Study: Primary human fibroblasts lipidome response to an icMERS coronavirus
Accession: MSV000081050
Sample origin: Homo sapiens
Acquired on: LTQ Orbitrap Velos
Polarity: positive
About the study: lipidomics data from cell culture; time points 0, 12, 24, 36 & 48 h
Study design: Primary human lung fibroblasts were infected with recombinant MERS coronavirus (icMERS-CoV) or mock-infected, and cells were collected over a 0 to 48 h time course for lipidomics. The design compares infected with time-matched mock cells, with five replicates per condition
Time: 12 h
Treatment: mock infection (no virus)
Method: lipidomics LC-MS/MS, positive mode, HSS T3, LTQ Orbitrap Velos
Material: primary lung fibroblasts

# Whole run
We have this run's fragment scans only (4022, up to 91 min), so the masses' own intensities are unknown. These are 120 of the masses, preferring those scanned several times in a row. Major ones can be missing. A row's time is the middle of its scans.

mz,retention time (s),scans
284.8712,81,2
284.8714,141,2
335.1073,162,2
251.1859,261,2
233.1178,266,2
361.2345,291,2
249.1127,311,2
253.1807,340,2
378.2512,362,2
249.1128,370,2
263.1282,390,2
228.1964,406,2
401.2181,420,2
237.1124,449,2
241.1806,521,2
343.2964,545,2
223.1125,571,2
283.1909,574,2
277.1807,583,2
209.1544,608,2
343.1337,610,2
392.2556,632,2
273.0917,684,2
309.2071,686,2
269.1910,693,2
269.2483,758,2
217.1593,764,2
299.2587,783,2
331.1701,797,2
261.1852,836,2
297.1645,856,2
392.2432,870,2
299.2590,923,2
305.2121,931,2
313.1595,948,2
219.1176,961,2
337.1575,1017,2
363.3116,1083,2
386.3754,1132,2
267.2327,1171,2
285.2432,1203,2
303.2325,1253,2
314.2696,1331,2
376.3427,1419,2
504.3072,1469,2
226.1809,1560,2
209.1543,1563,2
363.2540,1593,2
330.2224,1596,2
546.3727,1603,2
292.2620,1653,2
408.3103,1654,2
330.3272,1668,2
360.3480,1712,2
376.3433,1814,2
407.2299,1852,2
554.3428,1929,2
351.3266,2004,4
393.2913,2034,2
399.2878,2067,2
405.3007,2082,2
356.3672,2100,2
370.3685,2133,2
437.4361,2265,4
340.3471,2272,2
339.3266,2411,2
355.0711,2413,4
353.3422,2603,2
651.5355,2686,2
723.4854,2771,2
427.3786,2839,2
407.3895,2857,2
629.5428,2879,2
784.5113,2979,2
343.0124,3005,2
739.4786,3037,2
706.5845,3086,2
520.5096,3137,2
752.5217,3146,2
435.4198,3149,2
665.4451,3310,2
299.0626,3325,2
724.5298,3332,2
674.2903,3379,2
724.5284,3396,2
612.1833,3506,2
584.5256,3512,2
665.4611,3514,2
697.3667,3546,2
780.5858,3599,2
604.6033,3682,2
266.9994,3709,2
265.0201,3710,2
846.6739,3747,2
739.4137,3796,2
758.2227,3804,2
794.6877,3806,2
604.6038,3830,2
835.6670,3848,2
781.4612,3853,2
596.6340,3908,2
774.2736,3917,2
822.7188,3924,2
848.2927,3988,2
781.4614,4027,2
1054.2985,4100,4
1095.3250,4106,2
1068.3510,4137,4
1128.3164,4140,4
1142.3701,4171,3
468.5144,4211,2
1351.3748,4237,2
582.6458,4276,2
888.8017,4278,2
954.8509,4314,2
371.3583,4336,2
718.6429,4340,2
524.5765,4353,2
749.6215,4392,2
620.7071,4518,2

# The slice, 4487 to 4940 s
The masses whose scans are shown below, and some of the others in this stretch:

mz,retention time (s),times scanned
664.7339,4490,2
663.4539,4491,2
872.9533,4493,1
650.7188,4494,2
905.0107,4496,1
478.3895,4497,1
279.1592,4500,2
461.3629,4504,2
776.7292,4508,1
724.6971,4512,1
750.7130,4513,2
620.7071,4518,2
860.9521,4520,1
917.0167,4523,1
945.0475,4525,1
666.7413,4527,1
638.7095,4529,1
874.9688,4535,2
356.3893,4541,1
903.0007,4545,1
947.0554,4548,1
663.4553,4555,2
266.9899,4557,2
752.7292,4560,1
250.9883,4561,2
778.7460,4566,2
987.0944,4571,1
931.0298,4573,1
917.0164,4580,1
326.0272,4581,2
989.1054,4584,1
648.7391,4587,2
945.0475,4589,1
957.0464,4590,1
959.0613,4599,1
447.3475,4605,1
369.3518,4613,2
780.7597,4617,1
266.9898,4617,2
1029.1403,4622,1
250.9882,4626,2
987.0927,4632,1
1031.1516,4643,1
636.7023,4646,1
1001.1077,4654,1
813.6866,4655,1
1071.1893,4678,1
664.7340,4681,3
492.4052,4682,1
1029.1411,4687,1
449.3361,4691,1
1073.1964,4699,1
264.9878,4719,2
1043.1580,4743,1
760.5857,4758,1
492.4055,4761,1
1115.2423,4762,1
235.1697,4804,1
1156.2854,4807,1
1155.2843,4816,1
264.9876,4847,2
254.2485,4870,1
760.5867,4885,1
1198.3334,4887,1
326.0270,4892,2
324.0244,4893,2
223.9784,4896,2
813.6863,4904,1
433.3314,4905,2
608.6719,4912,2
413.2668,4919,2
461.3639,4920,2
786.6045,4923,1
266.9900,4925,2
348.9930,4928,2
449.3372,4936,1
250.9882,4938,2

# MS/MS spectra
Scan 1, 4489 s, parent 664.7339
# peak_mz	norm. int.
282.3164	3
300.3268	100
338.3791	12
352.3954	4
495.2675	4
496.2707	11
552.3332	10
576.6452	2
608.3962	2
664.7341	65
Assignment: Likely inorganic or metal-containing ion. This scan alone may not settle the call. Confidence 0.78.

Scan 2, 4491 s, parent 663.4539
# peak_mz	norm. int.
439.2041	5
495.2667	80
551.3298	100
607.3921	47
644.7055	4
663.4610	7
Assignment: Likely Tris(2,4-di-tert-butylphenyl)phosphate, CC(C)(C)c1ccc(OP(=O)(Oc2ccc(C(C)(C)C)cc2C(C)(C)C)Oc2ccc(C(C)(C)C)cc2C(C)(C)C)c(C(C)(C)C)c1 (C42H63O4P, [M+H]+). Confidence 0.80. Likely class: Organic phosphoric acids and derivatives.
Possible structures for C42H63O4P [M+H]+ (probability): 80% Tris(2,4-di-tert-butylphenyl)phosphate, CC(C)(C)c1ccc(OP(=O)(Oc2ccc(C(C)(C)C)cc2C(C)(C)C)Oc2ccc(C(C)(C)C)cc2C(C)(C)C)c(C(C)(C)C)c1; 4% tris(3,5-ditert-butylphenyl) phosphate, CC(C)(C)c1cc(OP(=O)(Oc2cc(C(C)(C)C)cc(C(C)(C)C)c2)Oc2cc(C(C)(C)C)cc(C(C)(C)C)c2)cc(C(C)(C)C)c1; 16% other
Fragment ions: m/z 439.2041 C26H32O4P+; m/z 495.2667 C30H40O4P+; m/z 551.3298 C34H48O4P+; m/z 607.3921 C38H56O4P+ (loss of C4H8); m/z 663.4610 precursor

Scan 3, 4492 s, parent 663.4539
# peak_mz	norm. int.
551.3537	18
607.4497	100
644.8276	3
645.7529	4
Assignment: Ion formula C42H64O4P+; adduct and structure open. This scan alone may not settle the call. Much of the strong signal is not assigned to this ion.

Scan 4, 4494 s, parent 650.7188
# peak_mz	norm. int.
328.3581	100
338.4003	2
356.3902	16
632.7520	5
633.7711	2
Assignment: Tentative composition C44H92NO+. Confidence 0.51.
Fragment ions: m/z 328.3581 C21H46NO+; m/z 356.3902 C23H50NO+

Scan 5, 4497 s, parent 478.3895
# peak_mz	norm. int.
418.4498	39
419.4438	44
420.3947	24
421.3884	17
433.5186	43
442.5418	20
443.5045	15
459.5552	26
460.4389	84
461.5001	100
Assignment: Tentative composition C29H52NO4+. This scan alone may not settle the call. Much of the strong signal is not assigned to this ion.

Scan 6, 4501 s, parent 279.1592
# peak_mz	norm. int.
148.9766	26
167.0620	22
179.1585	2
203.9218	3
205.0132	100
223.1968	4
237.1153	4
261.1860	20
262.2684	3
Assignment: Ion formula C16H23O4+; adduct and structure open. This scan alone may not settle the call. Much of the strong signal is not assigned to this ion.

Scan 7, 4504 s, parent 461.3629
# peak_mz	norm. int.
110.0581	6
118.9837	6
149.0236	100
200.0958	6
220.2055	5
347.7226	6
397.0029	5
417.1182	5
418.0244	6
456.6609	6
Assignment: Tentative composition C29H49O4+. Confidence 0.56.
Possible structures for C29H48O4 [M+H]+ (probability): 16% 1-O-decyl 2-O-undecyl benzene-1,2-dicarboxylate, CCCCCCCCCCCOC(=O)c1ccccc1C(=O)OCCCCCCCCCC; 5% 1-O-decyl 2-O-(9-methyldecyl) benzene-1,2-dicarboxylate, CCCCCCCCCCOC(=O)c1ccccc1C(=O)OCCCCCCCCC(C)C; 4% 1-O-hexadecyl 2-O-(3-methylbutyl) benzene-1,2-dicarboxylate, CCCCCCCCCCCCCCCCOC(=O)c1ccccc1C(=O)OCCC(C)C; 75% other
Fragment ions: m/z 149.0236 C8H5O3+

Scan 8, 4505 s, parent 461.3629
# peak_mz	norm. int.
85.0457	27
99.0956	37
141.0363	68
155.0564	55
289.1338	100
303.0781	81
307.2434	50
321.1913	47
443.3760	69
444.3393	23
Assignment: Tentative composition C29H49O4+. This scan alone may not settle the call. Much of the strong signal is not assigned to this ion.

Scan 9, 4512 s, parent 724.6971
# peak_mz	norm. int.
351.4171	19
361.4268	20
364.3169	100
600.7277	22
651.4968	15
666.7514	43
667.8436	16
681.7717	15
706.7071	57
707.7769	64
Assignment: Ion formula C49H90NO2+; adduct and structure open. This scan alone may not settle the call. Much of the strong signal is not assigned to this ion.

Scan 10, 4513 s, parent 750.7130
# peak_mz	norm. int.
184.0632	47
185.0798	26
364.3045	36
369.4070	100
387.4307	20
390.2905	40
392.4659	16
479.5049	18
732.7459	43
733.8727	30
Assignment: Tentative composition C51H92NO2+.

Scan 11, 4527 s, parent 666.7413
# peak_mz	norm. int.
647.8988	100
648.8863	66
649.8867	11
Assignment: Likely inorganic or metal-containing ion. Confidence 0.80.

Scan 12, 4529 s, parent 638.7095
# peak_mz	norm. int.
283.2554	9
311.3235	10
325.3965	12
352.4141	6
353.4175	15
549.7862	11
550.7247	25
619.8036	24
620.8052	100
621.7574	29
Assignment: Likely inorganic or metal-containing ion. Confidence 0.65.

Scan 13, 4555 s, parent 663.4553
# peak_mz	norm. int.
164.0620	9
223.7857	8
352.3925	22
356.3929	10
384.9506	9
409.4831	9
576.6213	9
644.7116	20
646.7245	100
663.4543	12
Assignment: Ion formula C42H64O4P+; adduct and structure open. This scan alone may not settle the call.

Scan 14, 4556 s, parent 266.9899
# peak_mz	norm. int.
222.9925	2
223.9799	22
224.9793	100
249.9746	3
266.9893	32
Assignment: Likely inorganic or metal-containing ion. Confidence 0.80.

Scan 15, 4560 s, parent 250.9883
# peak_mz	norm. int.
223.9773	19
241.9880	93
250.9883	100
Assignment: Likely inorganic or metal-containing ion. Confidence 0.80.

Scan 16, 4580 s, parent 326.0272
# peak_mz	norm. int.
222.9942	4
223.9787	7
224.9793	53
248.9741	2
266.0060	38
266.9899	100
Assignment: Losses from the precursor: C2H4O2 to 266.0060. Candidate ion formulas, none certain: C12H12N3O4S2+ 0.81. The first would be C12H11N3O4S2 as [M+H]+. Under C12H12N3O4S2+: fragment formulas: 266.9899 C10H7N2O3S2+, 266.0060 C10H8N3O2S2+, 224.9793 C8H5N2O2S2+, 223.9787 C4H6N3O4S2+. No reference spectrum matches.

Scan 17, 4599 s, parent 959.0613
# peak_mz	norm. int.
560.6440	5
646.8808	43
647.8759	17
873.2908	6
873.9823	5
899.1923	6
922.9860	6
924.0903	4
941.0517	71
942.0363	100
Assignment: Losses from the precursor: NH3 to 942.0363, H2O to 941.0517. Formula: undetermined. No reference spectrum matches.

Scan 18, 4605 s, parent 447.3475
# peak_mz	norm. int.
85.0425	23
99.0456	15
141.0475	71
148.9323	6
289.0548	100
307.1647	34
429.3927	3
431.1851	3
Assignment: Tentative composition C28H47O4+. Another ion of the same compound would help confirm this. Much of the strong signal is not assigned to this ion.

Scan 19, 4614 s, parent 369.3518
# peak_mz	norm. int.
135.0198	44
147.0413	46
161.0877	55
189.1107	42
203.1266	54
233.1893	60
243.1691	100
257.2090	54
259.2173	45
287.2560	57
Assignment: Ion formula C27H45+; adduct and structure open. This scan alone may not settle the call. Much of the strong signal is not assigned to this ion.

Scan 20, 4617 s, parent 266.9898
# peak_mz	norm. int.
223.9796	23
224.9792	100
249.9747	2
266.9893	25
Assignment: Likely inorganic or metal-containing ion. Confidence 0.80.

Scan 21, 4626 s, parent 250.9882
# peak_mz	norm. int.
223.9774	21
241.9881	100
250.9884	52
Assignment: Likely inorganic or metal-containing ion. This scan alone may not settle the call. Confidence 0.78.

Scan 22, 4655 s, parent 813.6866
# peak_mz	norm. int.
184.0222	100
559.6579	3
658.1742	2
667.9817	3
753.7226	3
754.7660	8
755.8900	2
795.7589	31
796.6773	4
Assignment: Tentative composition C47H94N2O6P+. This scan alone may not settle the call. Much of the strong signal is not assigned to this ion.

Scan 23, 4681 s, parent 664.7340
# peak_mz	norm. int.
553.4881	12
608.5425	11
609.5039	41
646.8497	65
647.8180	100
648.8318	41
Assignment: Likely inorganic or metal-containing ion. Confidence 0.80.

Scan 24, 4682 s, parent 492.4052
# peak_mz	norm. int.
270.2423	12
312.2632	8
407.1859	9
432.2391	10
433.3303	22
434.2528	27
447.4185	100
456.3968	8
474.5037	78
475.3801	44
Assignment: Tentative composition C30H54NO4+. Much of the strong signal is not assigned to this ion.

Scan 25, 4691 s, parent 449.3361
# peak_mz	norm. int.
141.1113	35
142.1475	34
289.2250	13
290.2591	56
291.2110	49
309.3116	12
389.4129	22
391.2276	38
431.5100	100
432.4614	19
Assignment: Formula: undetermined. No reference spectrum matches.

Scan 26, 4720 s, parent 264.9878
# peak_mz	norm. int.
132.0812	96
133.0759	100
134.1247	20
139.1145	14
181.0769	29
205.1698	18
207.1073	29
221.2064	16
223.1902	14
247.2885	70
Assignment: Formula: undetermined. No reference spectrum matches.

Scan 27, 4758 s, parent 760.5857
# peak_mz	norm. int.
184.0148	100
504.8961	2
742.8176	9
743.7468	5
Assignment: Ion formula C42H83NO8P+; adduct and structure open. This scan alone may not settle the call.

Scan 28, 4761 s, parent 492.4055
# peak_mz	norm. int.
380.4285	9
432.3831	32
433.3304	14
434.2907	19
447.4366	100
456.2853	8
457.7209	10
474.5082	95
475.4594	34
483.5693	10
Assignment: Losses from the precursor: C3H9N to 433.3304, C2H4O2 to 432.3831. Formula: undetermined. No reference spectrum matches.

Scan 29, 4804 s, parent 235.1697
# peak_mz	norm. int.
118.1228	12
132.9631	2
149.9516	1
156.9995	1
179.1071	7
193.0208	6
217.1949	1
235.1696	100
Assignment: Tentative composition C15H23O2+. The call may need more than this one scan.

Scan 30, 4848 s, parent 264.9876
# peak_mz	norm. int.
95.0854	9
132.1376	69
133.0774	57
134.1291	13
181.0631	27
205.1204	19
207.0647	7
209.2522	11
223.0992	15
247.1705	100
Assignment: Formula: undetermined. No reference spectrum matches.

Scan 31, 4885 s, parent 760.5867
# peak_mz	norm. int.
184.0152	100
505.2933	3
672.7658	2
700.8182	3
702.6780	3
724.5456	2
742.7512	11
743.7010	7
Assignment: Likely the lipid PC 34:1 (C42H82NO8P, [M+H]+). Confidence 0.77.
Fragment ions: m/z 184.0152 C7H7NO3P+

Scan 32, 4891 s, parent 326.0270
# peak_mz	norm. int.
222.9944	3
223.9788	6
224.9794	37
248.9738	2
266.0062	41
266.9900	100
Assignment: Losses from the precursor: C2H4O2 to 266.0062. Candidate ion formulas, none certain: C12H12N3O4S2+ 0.82. The first would be C12H11N3O4S2 as [M+H]+. Under C12H12N3O4S2+: fragment formulas: 266.9900 C10H7N2O3S2+, 266.0062 C10H8N3O2S2+, 224.9794 C8H5N2O2S2+, 223.9788 C4H6N3O4S2+. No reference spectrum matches.

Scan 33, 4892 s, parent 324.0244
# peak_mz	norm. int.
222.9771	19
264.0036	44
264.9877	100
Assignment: Losses from the precursor: C2H4O2 to 264.0036. Candidate ion formulas, none certain: C15H9ClF2NO3+ 0.70; C11H12NNaO7P+ 0.17. The first would be C15H8ClF2NO3 as [M+H]+. Under C15H9ClF2NO3+: fragment formulas: 264.9877 C13H4ClF2O2+, 264.0036 C13H5ClF2NO+. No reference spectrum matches.

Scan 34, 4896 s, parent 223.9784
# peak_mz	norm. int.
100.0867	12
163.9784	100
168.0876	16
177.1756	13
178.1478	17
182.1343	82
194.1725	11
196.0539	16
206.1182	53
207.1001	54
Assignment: Likely inorganic or metal-containing ion. This scan alone may not settle the call. Confidence 0.78.

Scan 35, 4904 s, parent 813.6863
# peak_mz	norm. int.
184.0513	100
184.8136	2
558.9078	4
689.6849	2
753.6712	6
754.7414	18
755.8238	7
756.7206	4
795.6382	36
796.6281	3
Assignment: Likely the lipid SM 42:2;O2 (C47H93N2O6P, [M+H]+). This scan alone may not settle the call. Confidence 0.71.
Fragment ions: m/z 184.0513 C12H8O2+•

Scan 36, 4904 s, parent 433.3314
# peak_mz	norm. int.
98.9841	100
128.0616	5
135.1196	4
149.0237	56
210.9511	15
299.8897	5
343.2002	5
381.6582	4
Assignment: Tentative composition C27H45O4+. Much of the strong signal is not assigned to this ion.

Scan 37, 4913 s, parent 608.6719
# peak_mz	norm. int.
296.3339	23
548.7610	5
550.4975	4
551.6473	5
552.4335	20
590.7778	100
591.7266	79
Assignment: Likely inorganic or metal-containing ion. Confidence 0.80.

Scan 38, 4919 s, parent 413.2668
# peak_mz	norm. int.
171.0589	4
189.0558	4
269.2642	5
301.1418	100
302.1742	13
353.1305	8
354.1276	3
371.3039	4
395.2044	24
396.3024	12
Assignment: Tentative composition C24H38NaO4+. Confidence 0.68. Likely class: Benzene and substituted derivatives.
Possible structures for C24H38O4 [M+Na]+ (probability): 7% Diisooctyl phthalate, CC(C)CCCCCOC(=O)c1ccccc1C(=O)OCCCCCC(C)C; 5% Dioctyl Phthalate, CCCCCCCCOC(=O)c1ccccc1C(=O)OCCCCCCCC; 88% other
Fragment ions: m/z 301.1418 C16H22NaO4+

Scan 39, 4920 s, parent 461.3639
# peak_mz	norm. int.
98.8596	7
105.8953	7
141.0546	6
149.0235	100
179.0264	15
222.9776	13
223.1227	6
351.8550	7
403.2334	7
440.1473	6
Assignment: Likely formula C29H48O4 ([M+H]+, ion C29H49O4+). Confidence 0.77. Likely class: Benzene and substituted derivatives.
Possible structures for C29H48O4 [M+H]+ (probability): 10% 1-O-decyl 2-O-undecyl benzene-1,2-dicarboxylate, CCCCCCCCCCCOC(=O)c1ccccc1C(=O)OCCCCCCCCCC; 10% 2-henicosoxycarbonylbenzoic acid, CCCCCCCCCCCCCCCCCCCCCOC(=O)c1ccccc1C(=O)O; 4% 1-O-butyl 2-O-heptadecyl benzene-1,2-dicarboxylate, CCCCCCCCCCCCCCCCCOC(=O)c1ccccc1C(=O)OCCCC; 76% other
Fragment ions: m/z 141.0546 C7H9O3+; m/z 149.0235 C8H5O3+

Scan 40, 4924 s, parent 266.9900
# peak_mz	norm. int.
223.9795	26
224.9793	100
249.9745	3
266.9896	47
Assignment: Likely inorganic or metal-containing ion. Confidence 0.80.

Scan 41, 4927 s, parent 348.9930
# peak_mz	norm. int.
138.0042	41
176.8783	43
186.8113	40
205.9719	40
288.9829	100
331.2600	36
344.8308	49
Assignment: Likely inorganic or metal-containing ion. Confidence 0.65.

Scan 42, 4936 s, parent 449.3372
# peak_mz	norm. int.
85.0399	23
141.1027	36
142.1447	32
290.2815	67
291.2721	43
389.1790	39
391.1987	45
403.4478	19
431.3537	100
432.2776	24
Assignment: By mass alone: 141.1027 C7H13N2O+, 85.0399 C3H5N2O+. Formula: undetermined. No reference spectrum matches.

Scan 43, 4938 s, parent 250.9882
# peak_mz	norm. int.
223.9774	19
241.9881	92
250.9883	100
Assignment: Likely inorganic or metal-containing ion. Confidence 0.80.

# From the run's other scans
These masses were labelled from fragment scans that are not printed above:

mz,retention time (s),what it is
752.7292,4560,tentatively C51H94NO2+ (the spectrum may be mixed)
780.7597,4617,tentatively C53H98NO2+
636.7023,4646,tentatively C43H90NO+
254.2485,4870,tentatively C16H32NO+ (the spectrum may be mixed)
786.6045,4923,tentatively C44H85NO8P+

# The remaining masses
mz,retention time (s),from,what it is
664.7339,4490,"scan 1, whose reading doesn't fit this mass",unknown
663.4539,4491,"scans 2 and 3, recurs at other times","likely Tris(2,4-di-tert-butylphenyl)phosphate, C42H63O4P [M+H]+, usually a lab contaminant (perhaps background, or a peak's tail)"
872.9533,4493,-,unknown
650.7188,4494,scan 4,tentatively C44H92NO+
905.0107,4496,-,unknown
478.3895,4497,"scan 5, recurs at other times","tentatively C29H52NO4+ (the spectrum may be mixed) (perhaps background, or a peak's tail)"
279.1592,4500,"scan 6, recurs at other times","probably C16H23O4+ (the spectrum may be mixed) (perhaps background, or a peak's tail)"
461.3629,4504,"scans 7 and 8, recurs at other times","tentatively C29H49O4+ (perhaps background, or a peak's tail)"
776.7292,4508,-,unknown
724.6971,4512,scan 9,probably C49H90NO2+ (the spectrum may be mixed)
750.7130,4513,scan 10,tentatively C51H92NO2+
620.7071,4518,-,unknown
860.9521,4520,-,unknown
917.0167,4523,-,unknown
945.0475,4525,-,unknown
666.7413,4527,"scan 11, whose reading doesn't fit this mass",unknown
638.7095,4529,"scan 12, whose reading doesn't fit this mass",unknown
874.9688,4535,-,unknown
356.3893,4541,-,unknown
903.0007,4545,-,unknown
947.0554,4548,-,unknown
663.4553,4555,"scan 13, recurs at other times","probably C42H64O4P+ (perhaps background, or a peak's tail)"
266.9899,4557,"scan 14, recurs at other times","probably an inorganic or metal-containing ion (perhaps background, or a peak's tail)"
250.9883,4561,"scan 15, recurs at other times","probably an inorganic or metal-containing ion (perhaps background, or a peak's tail)"
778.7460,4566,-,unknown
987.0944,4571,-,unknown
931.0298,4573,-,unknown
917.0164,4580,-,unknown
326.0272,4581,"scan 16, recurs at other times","unknown (perhaps background, or a peak's tail)"
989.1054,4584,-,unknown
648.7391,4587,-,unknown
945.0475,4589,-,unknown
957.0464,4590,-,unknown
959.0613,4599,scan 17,unknown
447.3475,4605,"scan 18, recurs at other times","tentatively C28H47O4+ (the spectrum may be mixed) (perhaps background, or a peak's tail)"
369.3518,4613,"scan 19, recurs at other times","probably C27H45+ (the spectrum may be mixed) (perhaps background, or a peak's tail)"
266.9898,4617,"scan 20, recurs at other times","probably an inorganic or metal-containing ion (perhaps background, or a peak's tail)"
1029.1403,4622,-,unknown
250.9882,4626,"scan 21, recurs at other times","probably an inorganic or metal-containing ion (perhaps background, or a peak's tail)"
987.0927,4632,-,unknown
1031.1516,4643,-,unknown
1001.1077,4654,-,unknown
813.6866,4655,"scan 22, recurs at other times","tentatively C47H94N2O6P+ (the spectrum may be mixed) (perhaps background, or a peak's tail)"
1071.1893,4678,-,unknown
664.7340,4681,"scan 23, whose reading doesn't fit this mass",unknown
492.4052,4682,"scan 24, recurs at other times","tentatively C30H54NO4+ (the spectrum may be mixed) (perhaps background, or a peak's tail)"
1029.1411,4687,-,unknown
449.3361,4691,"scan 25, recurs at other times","unknown (perhaps background, or a peak's tail)"
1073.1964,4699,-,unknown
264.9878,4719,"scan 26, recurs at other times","unknown (perhaps background, or a peak's tail)"
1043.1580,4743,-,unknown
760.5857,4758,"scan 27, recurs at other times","probably C42H83NO8P+ (perhaps background, or a peak's tail)"
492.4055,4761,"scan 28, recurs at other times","unknown (perhaps background, or a peak's tail)"
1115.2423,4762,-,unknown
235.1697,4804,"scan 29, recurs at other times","tentatively C15H23O2+ (perhaps background, or a peak's tail)"
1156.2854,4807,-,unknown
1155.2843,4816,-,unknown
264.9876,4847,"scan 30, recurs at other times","unknown (perhaps background, or a peak's tail)"
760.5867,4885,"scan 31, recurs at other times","likely PC 34:1, C42H82NO8P [M+H]+ (perhaps background, or a peak's tail)"
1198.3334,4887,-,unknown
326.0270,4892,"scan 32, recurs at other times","unknown (perhaps background, or a peak's tail)"
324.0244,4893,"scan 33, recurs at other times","unknown (perhaps background, or a peak's tail)"
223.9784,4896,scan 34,probably an inorganic or metal-containing ion
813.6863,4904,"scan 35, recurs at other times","likely SM 42:2;O2, C47H93N2O6P [M+H]+ (perhaps background, or a peak's tail)"
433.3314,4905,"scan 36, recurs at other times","tentatively C27H45O4+ (the spectrum may be mixed) (perhaps background, or a peak's tail)"
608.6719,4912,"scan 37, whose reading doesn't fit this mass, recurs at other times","unknown (perhaps background, or a peak's tail)"
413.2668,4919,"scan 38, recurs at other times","tentatively C24H38NaO4+ (perhaps background, or a peak's tail)"
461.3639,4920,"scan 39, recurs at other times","probably C29H48O4 [M+H]+ (perhaps background, or a peak's tail)"
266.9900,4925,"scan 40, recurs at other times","probably an inorganic or metal-containing ion (perhaps background, or a peak's tail)"
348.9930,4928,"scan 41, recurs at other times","probably an inorganic or metal-containing ion (perhaps background, or a peak's tail)"
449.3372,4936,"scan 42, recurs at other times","unknown (perhaps background, or a peak's tail)"
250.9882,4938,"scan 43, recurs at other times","probably an inorganic or metal-containing ion (perhaps background, or a peak's tail)"